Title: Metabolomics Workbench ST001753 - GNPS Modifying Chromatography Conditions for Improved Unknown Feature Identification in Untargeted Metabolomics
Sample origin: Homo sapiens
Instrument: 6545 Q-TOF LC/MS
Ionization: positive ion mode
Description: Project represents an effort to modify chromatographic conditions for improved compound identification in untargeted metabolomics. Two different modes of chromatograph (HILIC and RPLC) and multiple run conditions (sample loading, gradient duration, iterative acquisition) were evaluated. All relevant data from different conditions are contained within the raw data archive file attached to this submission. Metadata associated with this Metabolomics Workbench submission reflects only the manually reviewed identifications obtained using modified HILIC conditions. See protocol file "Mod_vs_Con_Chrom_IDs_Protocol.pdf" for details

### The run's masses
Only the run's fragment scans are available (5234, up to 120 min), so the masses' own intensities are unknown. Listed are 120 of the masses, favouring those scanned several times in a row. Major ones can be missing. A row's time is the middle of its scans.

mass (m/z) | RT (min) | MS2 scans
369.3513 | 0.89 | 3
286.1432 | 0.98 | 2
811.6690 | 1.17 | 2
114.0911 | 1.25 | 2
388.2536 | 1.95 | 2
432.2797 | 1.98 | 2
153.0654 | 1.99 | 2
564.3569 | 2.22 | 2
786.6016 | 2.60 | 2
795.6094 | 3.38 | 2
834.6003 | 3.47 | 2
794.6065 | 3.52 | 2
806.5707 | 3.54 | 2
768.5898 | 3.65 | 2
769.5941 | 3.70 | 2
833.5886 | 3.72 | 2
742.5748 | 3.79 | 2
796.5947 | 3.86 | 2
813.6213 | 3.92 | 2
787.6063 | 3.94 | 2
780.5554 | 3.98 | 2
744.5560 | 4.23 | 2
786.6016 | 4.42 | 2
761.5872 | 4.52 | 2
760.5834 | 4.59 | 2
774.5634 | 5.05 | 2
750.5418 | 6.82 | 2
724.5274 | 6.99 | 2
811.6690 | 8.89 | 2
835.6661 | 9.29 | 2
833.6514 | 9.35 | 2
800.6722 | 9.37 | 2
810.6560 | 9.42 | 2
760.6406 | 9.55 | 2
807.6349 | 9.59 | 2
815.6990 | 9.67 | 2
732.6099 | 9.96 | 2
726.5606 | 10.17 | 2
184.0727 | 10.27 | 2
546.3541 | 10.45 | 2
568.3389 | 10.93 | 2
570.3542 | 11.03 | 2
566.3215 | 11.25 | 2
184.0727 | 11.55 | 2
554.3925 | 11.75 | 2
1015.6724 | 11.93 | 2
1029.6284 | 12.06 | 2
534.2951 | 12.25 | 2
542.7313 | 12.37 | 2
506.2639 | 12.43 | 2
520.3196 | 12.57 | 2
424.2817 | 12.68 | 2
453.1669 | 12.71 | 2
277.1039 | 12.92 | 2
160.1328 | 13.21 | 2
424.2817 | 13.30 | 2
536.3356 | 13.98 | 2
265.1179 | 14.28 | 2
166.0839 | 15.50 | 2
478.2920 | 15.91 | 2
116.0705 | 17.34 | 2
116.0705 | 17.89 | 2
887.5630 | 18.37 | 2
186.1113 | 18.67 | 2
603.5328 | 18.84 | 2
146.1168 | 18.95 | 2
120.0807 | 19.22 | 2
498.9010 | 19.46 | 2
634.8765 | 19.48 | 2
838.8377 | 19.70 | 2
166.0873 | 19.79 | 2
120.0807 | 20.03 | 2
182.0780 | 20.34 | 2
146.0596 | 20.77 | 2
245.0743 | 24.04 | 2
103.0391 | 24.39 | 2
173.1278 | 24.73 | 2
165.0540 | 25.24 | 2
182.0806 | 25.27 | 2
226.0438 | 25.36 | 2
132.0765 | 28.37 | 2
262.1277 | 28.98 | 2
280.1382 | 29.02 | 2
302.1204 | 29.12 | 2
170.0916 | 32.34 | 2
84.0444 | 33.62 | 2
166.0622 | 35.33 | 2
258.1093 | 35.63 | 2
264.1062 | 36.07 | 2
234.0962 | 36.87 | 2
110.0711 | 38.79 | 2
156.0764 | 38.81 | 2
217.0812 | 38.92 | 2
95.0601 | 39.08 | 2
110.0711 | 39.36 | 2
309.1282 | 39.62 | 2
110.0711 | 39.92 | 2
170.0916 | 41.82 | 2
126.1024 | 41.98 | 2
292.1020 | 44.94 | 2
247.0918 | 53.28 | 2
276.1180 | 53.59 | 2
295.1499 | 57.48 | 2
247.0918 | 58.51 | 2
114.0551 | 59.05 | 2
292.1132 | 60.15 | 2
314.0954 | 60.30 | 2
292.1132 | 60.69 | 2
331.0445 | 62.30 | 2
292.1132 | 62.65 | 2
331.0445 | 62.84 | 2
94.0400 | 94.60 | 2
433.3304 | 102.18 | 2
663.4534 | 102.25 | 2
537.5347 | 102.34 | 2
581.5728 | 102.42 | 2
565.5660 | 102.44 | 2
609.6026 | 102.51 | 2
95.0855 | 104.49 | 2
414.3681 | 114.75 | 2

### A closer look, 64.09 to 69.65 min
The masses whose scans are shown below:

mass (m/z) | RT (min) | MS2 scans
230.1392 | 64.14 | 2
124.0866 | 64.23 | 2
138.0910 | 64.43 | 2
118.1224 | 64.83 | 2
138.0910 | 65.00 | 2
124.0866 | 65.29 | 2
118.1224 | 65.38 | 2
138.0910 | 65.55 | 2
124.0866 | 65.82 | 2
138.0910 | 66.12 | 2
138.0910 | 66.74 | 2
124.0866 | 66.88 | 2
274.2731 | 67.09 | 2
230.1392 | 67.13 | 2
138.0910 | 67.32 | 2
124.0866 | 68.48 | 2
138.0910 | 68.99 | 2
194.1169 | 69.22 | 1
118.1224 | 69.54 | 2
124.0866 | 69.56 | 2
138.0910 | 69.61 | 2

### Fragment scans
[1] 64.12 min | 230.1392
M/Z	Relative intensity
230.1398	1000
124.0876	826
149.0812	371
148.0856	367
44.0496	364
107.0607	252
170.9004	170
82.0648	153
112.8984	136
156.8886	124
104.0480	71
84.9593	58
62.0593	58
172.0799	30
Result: The ion is C12H16N5+. Class: Diazines.
Peaks:
44.0496 C2H6N+
82.0648 C5H8N+
107.0607 C6H7N2+
124.0876 C6H10N3+
149.0812 C7H9N4+ (loss of C5H7N)
230.1398 precursor

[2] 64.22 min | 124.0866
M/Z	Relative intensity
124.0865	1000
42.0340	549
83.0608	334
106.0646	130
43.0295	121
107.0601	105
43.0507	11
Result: The ion is C6H10N3+.
Peaks:
42.0340 C2H4N+ (loss of C4H6N2)
83.0608 C4H7N2+ (loss of C2H3N)
107.0601 C6H7N2+ (loss of NH3)
124.0865 precursor

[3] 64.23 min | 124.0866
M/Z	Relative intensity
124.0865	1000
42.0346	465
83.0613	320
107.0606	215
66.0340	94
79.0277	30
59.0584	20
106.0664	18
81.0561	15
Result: The ion is C6H10N3+.
Peaks:
42.0346 C2H4N+ (loss of C4H6N2)
66.0340 C4H4N+ (loss of C2H6N2)
107.0606 C6H7N2+ (loss of NH3)
124.0865 precursor

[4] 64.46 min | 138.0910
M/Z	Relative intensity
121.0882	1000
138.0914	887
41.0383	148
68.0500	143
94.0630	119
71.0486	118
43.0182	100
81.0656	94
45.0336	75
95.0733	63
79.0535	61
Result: The ion is C8H12NO+.
Ranked candidates:
1-hydroxy-3,4,5-trimethylpyridin-1-ium, Cc1c[n+](O)cc(C)c1C as [M]+ 12%
2,4,6-Trimethylpyridine 1-oxide, Cc1cc(C)[n+]([O-])c(C)c1 as [M+H]+ 10%
1-hydroxy-2,4,5-trimethylpyridin-1-ium, Cc1cc(C)[n+](O)cc1C as [M]+ 7%
1-hydroxy-2,3,6-trimethylpyridin-1-ium, Cc1ccc(C)[n+](O)c1C as [M]+ 7%
none of these 64%
Peaks:
41.0383 C3H5+ (loss of C5H7NO)
43.0182 C2H3O+ (loss of C6H9N)
45.0336 C2H5O+ (loss of C6H7N)
68.0500 C4H6N+ (loss of C4H6O)
71.0486 C4H7O+ (loss of C4H5N)
79.0535 C6H7+ (loss of C2H5NO)
121.0882 C8H11N+•
138.0914 precursor

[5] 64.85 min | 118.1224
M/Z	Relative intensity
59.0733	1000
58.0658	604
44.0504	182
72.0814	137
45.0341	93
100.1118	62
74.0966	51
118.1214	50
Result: The ion is C6H16NO+. Class: Organonitrogen compounds.
Peaks:
44.0504 C2H6N+ (loss of C4H10O)
45.0341 C2H5O+ (loss of C4H11N)
58.0658 C3H8N+ (loss of C3H8O)
72.0814 C4H10N+ (loss of C2H6O)
74.0966 C4H12N+ (loss of C2H4O)
100.1118 C6H14N+ (loss of H2O)
118.1214 precursor

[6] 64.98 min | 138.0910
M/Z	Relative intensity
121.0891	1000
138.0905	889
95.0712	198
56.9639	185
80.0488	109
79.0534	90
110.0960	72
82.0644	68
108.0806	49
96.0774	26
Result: The ion is C8H12NO+.
Ranked candidates:
2,4,6-Trimethylpyridine 1-oxide, Cc1cc(C)[n+]([O-])c(C)c1 as [M+H]+ 17%
1-hydroxy-3,4,5-trimethylpyridin-1-ium, Cc1c[n+](O)cc(C)c1C as [M]+ 9%
1-hydroxy-2,3,4-trimethylpyridin-1-ium, Cc1cc[n+](O)c(C)c1C as [M]+ 9%
1-hydroxy-2,3,6-trimethylpyridin-1-ium, Cc1ccc(C)[n+](O)c1C as [M]+ 8%
2,4,5-trimethyl-1-oxidopyridin-1-ium, Cc1cc(C)[n+]([O-])cc1C as [M+H]+ 4%
none of these 53%
Peaks:
79.0534 C6H7+ (loss of C2H5NO)
80.0488 C5H6N+ (loss of C3H6O)
82.0644 C5H8N+ (loss of C3H4O)
108.0806 C7H10N+ (loss of CH2O)
110.0960 C7H12N+ (loss of CO)
121.0891 C8H11N+•
138.0905 precursor

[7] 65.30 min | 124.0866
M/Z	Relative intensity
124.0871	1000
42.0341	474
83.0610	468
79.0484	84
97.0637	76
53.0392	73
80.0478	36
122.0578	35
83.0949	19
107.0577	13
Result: The ion is C6H10N3+.
Peaks:
42.0341 C2H4N+ (loss of C4H6N2)
53.0392 C4H5+ (loss of C2H5N3)
83.0610 C4H7N2+ (loss of C2H3N)
124.0871 precursor

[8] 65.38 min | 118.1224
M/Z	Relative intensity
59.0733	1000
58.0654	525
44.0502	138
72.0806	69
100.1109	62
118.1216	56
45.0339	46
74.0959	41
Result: The ion is C6H16NO+.
Peaks:
44.0502 C2H6N+ (loss of C4H10O)
45.0339 C2H5O+ (loss of C4H11N)
58.0654 C3H8N+ (loss of C3H8O)
72.0806 C4H10N+ (loss of C2H6O)
74.0959 C4H12N+ (loss of C2H4O)
100.1109 C6H14N+ (loss of H2O)
118.1216 precursor

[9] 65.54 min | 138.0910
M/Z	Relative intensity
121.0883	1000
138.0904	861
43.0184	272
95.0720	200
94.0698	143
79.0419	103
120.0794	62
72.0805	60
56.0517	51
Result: C8H12NO+; most likely C8H11NO as [M+H]+. No structure assigned.
Ranked candidates:
2,4,6-Trimethylpyridine 1-oxide, Cc1cc(C)[n+]([O-])c(C)c1 as [M+H]+ 25%
1-hydroxy-2,4,5-trimethylpyridin-1-ium, Cc1cc(C)[n+](O)cc1C as [M]+ 13%
1-hydroxy-2,3,6-trimethylpyridin-1-ium, Cc1ccc(C)[n+](O)c1C as [M]+ 9%
1-hydroxy-2,3,4-trimethylpyridin-1-ium, Cc1cc[n+](O)c(C)c1C as [M]+ 7%
2,3,5-trimethyl-1-oxidopyridin-1-ium, Cc1cc(C)c(C)[n+]([O-])c1 as [M+H]+ 4%
none of these 42%
Peaks:
43.0184 C2H3O+ (loss of C6H9N)
72.0805 C4H10N+ (loss of C4H2O)
79.0419 C5H5N+•
121.0883 C8H11N+•
138.0904 precursor

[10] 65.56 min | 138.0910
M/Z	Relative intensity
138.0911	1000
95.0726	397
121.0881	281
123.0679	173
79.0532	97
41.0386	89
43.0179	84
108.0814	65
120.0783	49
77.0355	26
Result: The ion is C8H12NO+.
Ranked candidates for C8H12NO [M]+:
1-hydroxy-2,3,6-trimethylpyridin-1-ium, Cc1ccc(C)[n+](O)c1C 8%
1-hydroxy-3,4,5-trimethylpyridin-1-ium, Cc1c[n+](O)cc(C)c1C 7%
1-hydroxy-2,4,5-trimethylpyridin-1-ium, Cc1cc(C)[n+](O)cc1C 6%
1-hydroxy-2,4,6-trimethylpyridin-1-ium, Cc1cc(C)[n+](O)c(C)c1 6%
1-hydroxy-2,3,4-trimethylpyridin-1-ium, Cc1cc[n+](O)c(C)c1C 5%
none of these 68%
Peaks:
41.0386 C3H5+ (loss of C5H7NO)
43.0179 C2H3O+ (loss of C6H9N)
79.0532 C6H7+ (loss of C2H5NO)
108.0814 C7H10N+ (loss of CH2O)
121.0881 C8H11N+•
123.0679 C7H9NO+•
138.0911 precursor

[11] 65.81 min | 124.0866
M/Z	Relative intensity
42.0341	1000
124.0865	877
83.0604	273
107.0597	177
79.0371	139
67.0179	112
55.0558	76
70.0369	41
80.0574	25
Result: C6H10N3+; most likely C6H9N3 as [M+H]+. No structure assigned.
Ranked candidates for C6H9N3 [M+H]+:
2,4,6-trimethyl-1,3,5-triazine, Cc1nc(C)nc(C)n1 11%
Cyanomethine, Cc1cc(N)nc(C)n1 9%
2,5-dimethylpyrimidin-4-amine, Cc1ncc(C)c(N)n1 3%
none of these 77%
Peaks:
42.0341 C2H4N+ (loss of C4H6N2)
83.0604 C4H7N2+ (loss of C2H3N)
107.0597 C6H7N2+ (loss of NH3)
124.0865 precursor

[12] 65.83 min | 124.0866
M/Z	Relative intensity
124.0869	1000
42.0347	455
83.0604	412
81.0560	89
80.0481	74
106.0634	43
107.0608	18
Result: The ion is C6H10N3+.
Peaks:
42.0347 C2H4N+ (loss of C4H6N2)
83.0604 C4H7N2+ (loss of C2H3N)
124.0869 precursor

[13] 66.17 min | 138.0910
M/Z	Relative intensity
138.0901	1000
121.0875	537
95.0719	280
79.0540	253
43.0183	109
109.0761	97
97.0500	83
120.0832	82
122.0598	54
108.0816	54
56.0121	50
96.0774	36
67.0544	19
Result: C8H12NO+; most likely C8H11NO as [M+H]+. No structure assigned.
Ranked candidates:
2,4,6-Trimethylpyridine 1-oxide, Cc1cc(C)[n+]([O-])c(C)c1 as [M+H]+ 25%
1-hydroxy-2,4,5-trimethylpyridin-1-ium, Cc1cc(C)[n+](O)cc1C as [M]+ 13%
1-hydroxy-2,3,6-trimethylpyridin-1-ium, Cc1ccc(C)[n+](O)c1C as [M]+ 9%
1-hydroxy-2,3,4-trimethylpyridin-1-ium, Cc1cc[n+](O)c(C)c1C as [M]+ 7%
2,3,5-trimethyl-1-oxidopyridin-1-ium, Cc1cc(C)c(C)[n+]([O-])c1 as [M+H]+ 4%
none of these 42%
Peaks:
43.0183 C2H3O+ (loss of C6H9N)
56.0121 C2H2NO+ (loss of C6H10)
79.0540 C6H7+ (loss of C2H5NO)
121.0875 C8H11N+•
122.0598 C7H8NO+ (loss of CH4)
138.0901 precursor

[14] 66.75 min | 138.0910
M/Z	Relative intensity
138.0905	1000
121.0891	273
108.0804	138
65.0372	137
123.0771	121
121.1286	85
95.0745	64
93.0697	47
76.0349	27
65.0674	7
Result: C8H12NO+; most likely C8H11NO as [M+H]+. No structure assigned.
Ranked candidates for C8H11NO [M+H]+:
1-hydroxy-2-prop-2-enyl-4H-pyridine, C=CCC1=CCC=CN1O 12%
none of these 88%
Peaks:
93.0697 C7H9+ (loss of CH3NO)
108.0804 C7H10N+ (loss of CH2O)
121.0891 C8H11N+•
138.0905 precursor

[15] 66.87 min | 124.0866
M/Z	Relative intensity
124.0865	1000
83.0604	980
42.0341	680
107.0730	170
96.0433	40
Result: The ion is C6H10N3+. Class: Organonitrogen compounds.
Peaks:
42.0341 C2H4N+ (loss of C4H6N2)
83.0604 C4H7N2+ (loss of C2H3N)
124.0865 precursor

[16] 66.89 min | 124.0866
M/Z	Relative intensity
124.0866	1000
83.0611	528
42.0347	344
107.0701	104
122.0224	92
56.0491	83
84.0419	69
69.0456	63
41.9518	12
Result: The ion is C6H10N3+.
Peaks:
42.0347 C2H4N+ (loss of C4H6N2)
56.0491 C3H6N+ (loss of C3H4N2)
69.0456 C3H5N2+ (loss of C3H5N)
83.0611 C4H7N2+ (loss of C2H3N)
124.0866 precursor

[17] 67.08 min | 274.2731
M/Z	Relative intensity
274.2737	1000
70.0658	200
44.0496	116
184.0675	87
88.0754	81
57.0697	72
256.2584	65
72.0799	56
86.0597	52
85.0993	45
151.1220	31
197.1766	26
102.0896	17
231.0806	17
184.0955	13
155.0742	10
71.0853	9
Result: C16H36NO2+; most likely C16H35NO2 as [M+H]+. No structure assigned.
Ranked candidates:
Lauryldiethanolamine, CCCCCCCCCCCCN(CCO)CCO as [M+H]+ 39%
Palmitic acid, CCCCCCCCCCCCCCCC(=O)O as [M+NH4]+ 11%
none of these 50%
Peaks:
44.0496 C2H6N+
57.0697 C4H9+
70.0658 C4H8N+
71.0853 C5H11+
72.0799 C4H10N+
86.0597 C4H8NO+
88.0754 C4H10NO+
274.2737 precursor

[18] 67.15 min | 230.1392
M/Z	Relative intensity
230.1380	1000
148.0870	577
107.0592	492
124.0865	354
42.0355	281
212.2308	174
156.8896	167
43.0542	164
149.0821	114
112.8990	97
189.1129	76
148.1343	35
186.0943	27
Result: The ion is C12H16N5+. Class: Diazines.
Peaks:
43.0542 C3H7+
107.0592 C6H7N2+
124.0865 C6H10N3+
148.0870 C8H10N3+ (loss of C4H6N2)
149.0821 C7H9N4+ (loss of C5H7N)
189.1129 C10H13N4+ (loss of C2H3N)
230.1380 precursor

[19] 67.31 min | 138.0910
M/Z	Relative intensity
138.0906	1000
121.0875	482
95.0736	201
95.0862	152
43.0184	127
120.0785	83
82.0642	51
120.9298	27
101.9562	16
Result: C8H12NO+; most likely C8H11NO as [M+H]+. No structure assigned.
Ranked candidates:
2,4,6-Trimethylpyridine 1-oxide, Cc1cc(C)[n+]([O-])c(C)c1 as [M+H]+ 25%
1-hydroxy-2,4,5-trimethylpyridin-1-ium, Cc1cc(C)[n+](O)cc1C as [M]+ 13%
1-hydroxy-2,3,6-trimethylpyridin-1-ium, Cc1ccc(C)[n+](O)c1C as [M]+ 9%
1-hydroxy-2,3,4-trimethylpyridin-1-ium, Cc1cc[n+](O)c(C)c1C as [M]+ 7%
2,3,5-trimethyl-1-oxidopyridin-1-ium, Cc1cc(C)c(C)[n+]([O-])c1 as [M+H]+ 4%
none of these 42%
Peaks:
43.0184 C2H3O+ (loss of C6H9N)
82.0642 C5H8N+ (loss of C3H4O)
95.0862 C7H11+ (loss of HNCO)
121.0875 C8H11N+•
138.0906 precursor

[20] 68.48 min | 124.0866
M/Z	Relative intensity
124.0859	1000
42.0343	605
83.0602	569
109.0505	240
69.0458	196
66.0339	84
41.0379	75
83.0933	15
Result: The ion is C6H10N3+.
Peaks:
41.0379 C3H5+ (loss of C3H5N3)
42.0343 C2H4N+ (loss of C4H6N2)
66.0339 C4H4N+ (loss of C2H6N2)
83.0602 C4H7N2+ (loss of C2H3N)
124.0859 precursor

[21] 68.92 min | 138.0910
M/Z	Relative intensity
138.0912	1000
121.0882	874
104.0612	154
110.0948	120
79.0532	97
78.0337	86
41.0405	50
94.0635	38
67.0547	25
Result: The ion is C8H12NO+.
Ranked candidates:
1-hydroxy-3,4,5-trimethylpyridin-1-ium, Cc1c[n+](O)cc(C)c1C as [M]+ 12%
2,4,6-Trimethylpyridine 1-oxide, Cc1cc(C)[n+]([O-])c(C)c1 as [M+H]+ 10%
1-hydroxy-2,4,5-trimethylpyridin-1-ium, Cc1cc(C)[n+](O)cc1C as [M]+ 7%
1-hydroxy-2,3,6-trimethylpyridin-1-ium, Cc1ccc(C)[n+](O)c1C as [M]+ 7%
none of these 64%
Peaks:
78.0337 C5H4N+ (loss of C3H8O)
79.0532 C6H7+ (loss of C2H5NO)
104.0612 C8H8+•
121.0882 C8H11N+•
138.0912 precursor

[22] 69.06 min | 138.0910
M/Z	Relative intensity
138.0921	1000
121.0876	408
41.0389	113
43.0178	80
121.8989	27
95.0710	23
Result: C8H12NO+; most likely C8H11NO as [M+H]+. No structure assigned.
Ranked candidates:
N,N-Dimethylaniline N-oxide, C[N+](C)([O-])c1ccccc1 as [M+H]+ 5%
1-hydroxy-2,3,6-trimethylpyridin-1-ium, Cc1ccc(C)[n+](O)c1C as [M]+ 4%
C=C1C=C[N+]2([O-])CCCC12 as [M+H]+ (in silico) 3%
none of these 88%
Peaks:
41.0389 C3H5+ (loss of C5H7NO)
43.0178 C2H3O+ (loss of C6H9N)
121.0876 C8H11N+•
138.0921 precursor

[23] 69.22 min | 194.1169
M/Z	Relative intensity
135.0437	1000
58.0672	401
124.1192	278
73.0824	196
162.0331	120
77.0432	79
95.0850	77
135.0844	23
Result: The ion is C11H16NO2+.
Peaks:
95.0850 C7H11+ (loss of C4H5NO2)
135.0437 C8H7O2+ (loss of C3H9N)

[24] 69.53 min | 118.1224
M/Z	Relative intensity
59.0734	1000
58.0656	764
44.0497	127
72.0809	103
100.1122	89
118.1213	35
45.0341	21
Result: The ion is C6H16NO+. Class: Organonitrogen compounds.
Peaks:
44.0497 C2H6N+ (loss of C4H10O)
58.0656 C3H8N+ (loss of C3H8O)
72.0809 C4H10N+ (loss of C2H6O)
100.1122 C6H14N+ (loss of H2O)
118.1213 precursor

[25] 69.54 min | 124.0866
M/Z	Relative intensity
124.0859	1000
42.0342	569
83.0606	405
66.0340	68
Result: The ion is C6H10N3+.
Peaks:
42.0342 C2H4N+ (loss of C4H6N2)
66.0340 C4H4N+ (loss of C2H6N2)
83.0606 C4H7N2+ (loss of C2H3N)
124.0859 precursor

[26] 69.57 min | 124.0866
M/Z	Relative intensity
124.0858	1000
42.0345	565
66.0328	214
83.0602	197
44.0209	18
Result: The ion is C6H10N3+.
Peaks:
42.0345 C2H4N+ (loss of C4H6N2)
66.0328 C4H4N+ (loss of C2H6N2)
83.0602 C4H7N2+ (loss of C2H3N)
124.0858 precursor

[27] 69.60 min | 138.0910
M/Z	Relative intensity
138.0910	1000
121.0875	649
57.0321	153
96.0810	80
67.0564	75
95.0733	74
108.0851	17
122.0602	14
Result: The ion is C8H12NO+.
Ranked candidates:
2,4,6-Trimethylpyridine 1-oxide, Cc1cc(C)[n+]([O-])c(C)c1 as [M+H]+ 11%
1-hydroxy-3,4,5-trimethylpyridin-1-ium, Cc1c[n+](O)cc(C)c1C as [M]+ 10%
1-hydroxy-2,3,6-trimethylpyridin-1-ium, Cc1ccc(C)[n+](O)c1C as [M]+ 9%
1-hydroxy-2,3,4-trimethylpyridin-1-ium, Cc1cc[n+](O)c(C)c1C as [M]+ 5%
none of these 65%
Peaks:
96.0810 C6H10N+ (loss of C2H2O)
121.0875 C8H11N+•
138.0910 precursor

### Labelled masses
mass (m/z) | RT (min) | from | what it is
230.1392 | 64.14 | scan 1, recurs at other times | C12H16N5+ (perhaps background, or a peak's tail)
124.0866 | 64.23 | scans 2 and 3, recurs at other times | C6H10N3+ (perhaps background, or a peak's tail)
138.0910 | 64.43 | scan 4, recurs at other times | C8H12NO+ (perhaps background, or a peak's tail)
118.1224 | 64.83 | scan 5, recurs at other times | C6H16NO+ (perhaps background, or a peak's tail)
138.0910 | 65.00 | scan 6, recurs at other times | C8H12NO+ (perhaps background, or a peak's tail)
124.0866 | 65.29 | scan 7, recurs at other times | C6H10N3+ (perhaps background, or a peak's tail)
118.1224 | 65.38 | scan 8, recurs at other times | C6H16NO+ (perhaps background, or a peak's tail)
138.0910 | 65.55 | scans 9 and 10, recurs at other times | probably C8H11NO [M+H]+ (perhaps background, or a peak's tail)
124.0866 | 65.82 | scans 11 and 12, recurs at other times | probably C6H9N3 [M+H]+ (perhaps background, or a peak's tail)
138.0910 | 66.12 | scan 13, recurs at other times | probably C8H11NO [M+H]+ (perhaps background, or a peak's tail)
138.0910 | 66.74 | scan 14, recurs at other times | probably C8H11NO [M+H]+ (perhaps background, or a peak's tail)
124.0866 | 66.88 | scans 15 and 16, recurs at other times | C6H10N3+ (perhaps background, or a peak's tail)
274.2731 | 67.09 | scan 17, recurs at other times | probably C16H35NO2 [M+H]+ (perhaps background, or a peak's tail)
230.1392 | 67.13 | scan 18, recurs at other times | C12H16N5+ (perhaps background, or a peak's tail)
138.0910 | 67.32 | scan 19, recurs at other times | probably C8H11NO [M+H]+ (perhaps background, or a peak's tail)
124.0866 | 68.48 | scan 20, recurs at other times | C6H10N3+ (perhaps background, or a peak's tail)
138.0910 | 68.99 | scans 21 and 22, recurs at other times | probably C8H11NO [M+H]+ (perhaps background, or a peak's tail)
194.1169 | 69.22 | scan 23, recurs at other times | C11H16NO2+ (perhaps background, or a peak's tail)
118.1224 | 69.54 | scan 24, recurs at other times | C6H16NO+ (perhaps background, or a peak's tail)
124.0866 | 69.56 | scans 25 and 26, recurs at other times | C6H10N3+ (perhaps background, or a peak's tail)
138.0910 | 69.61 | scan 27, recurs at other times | C8H12NO+ (perhaps background, or a peak's tail)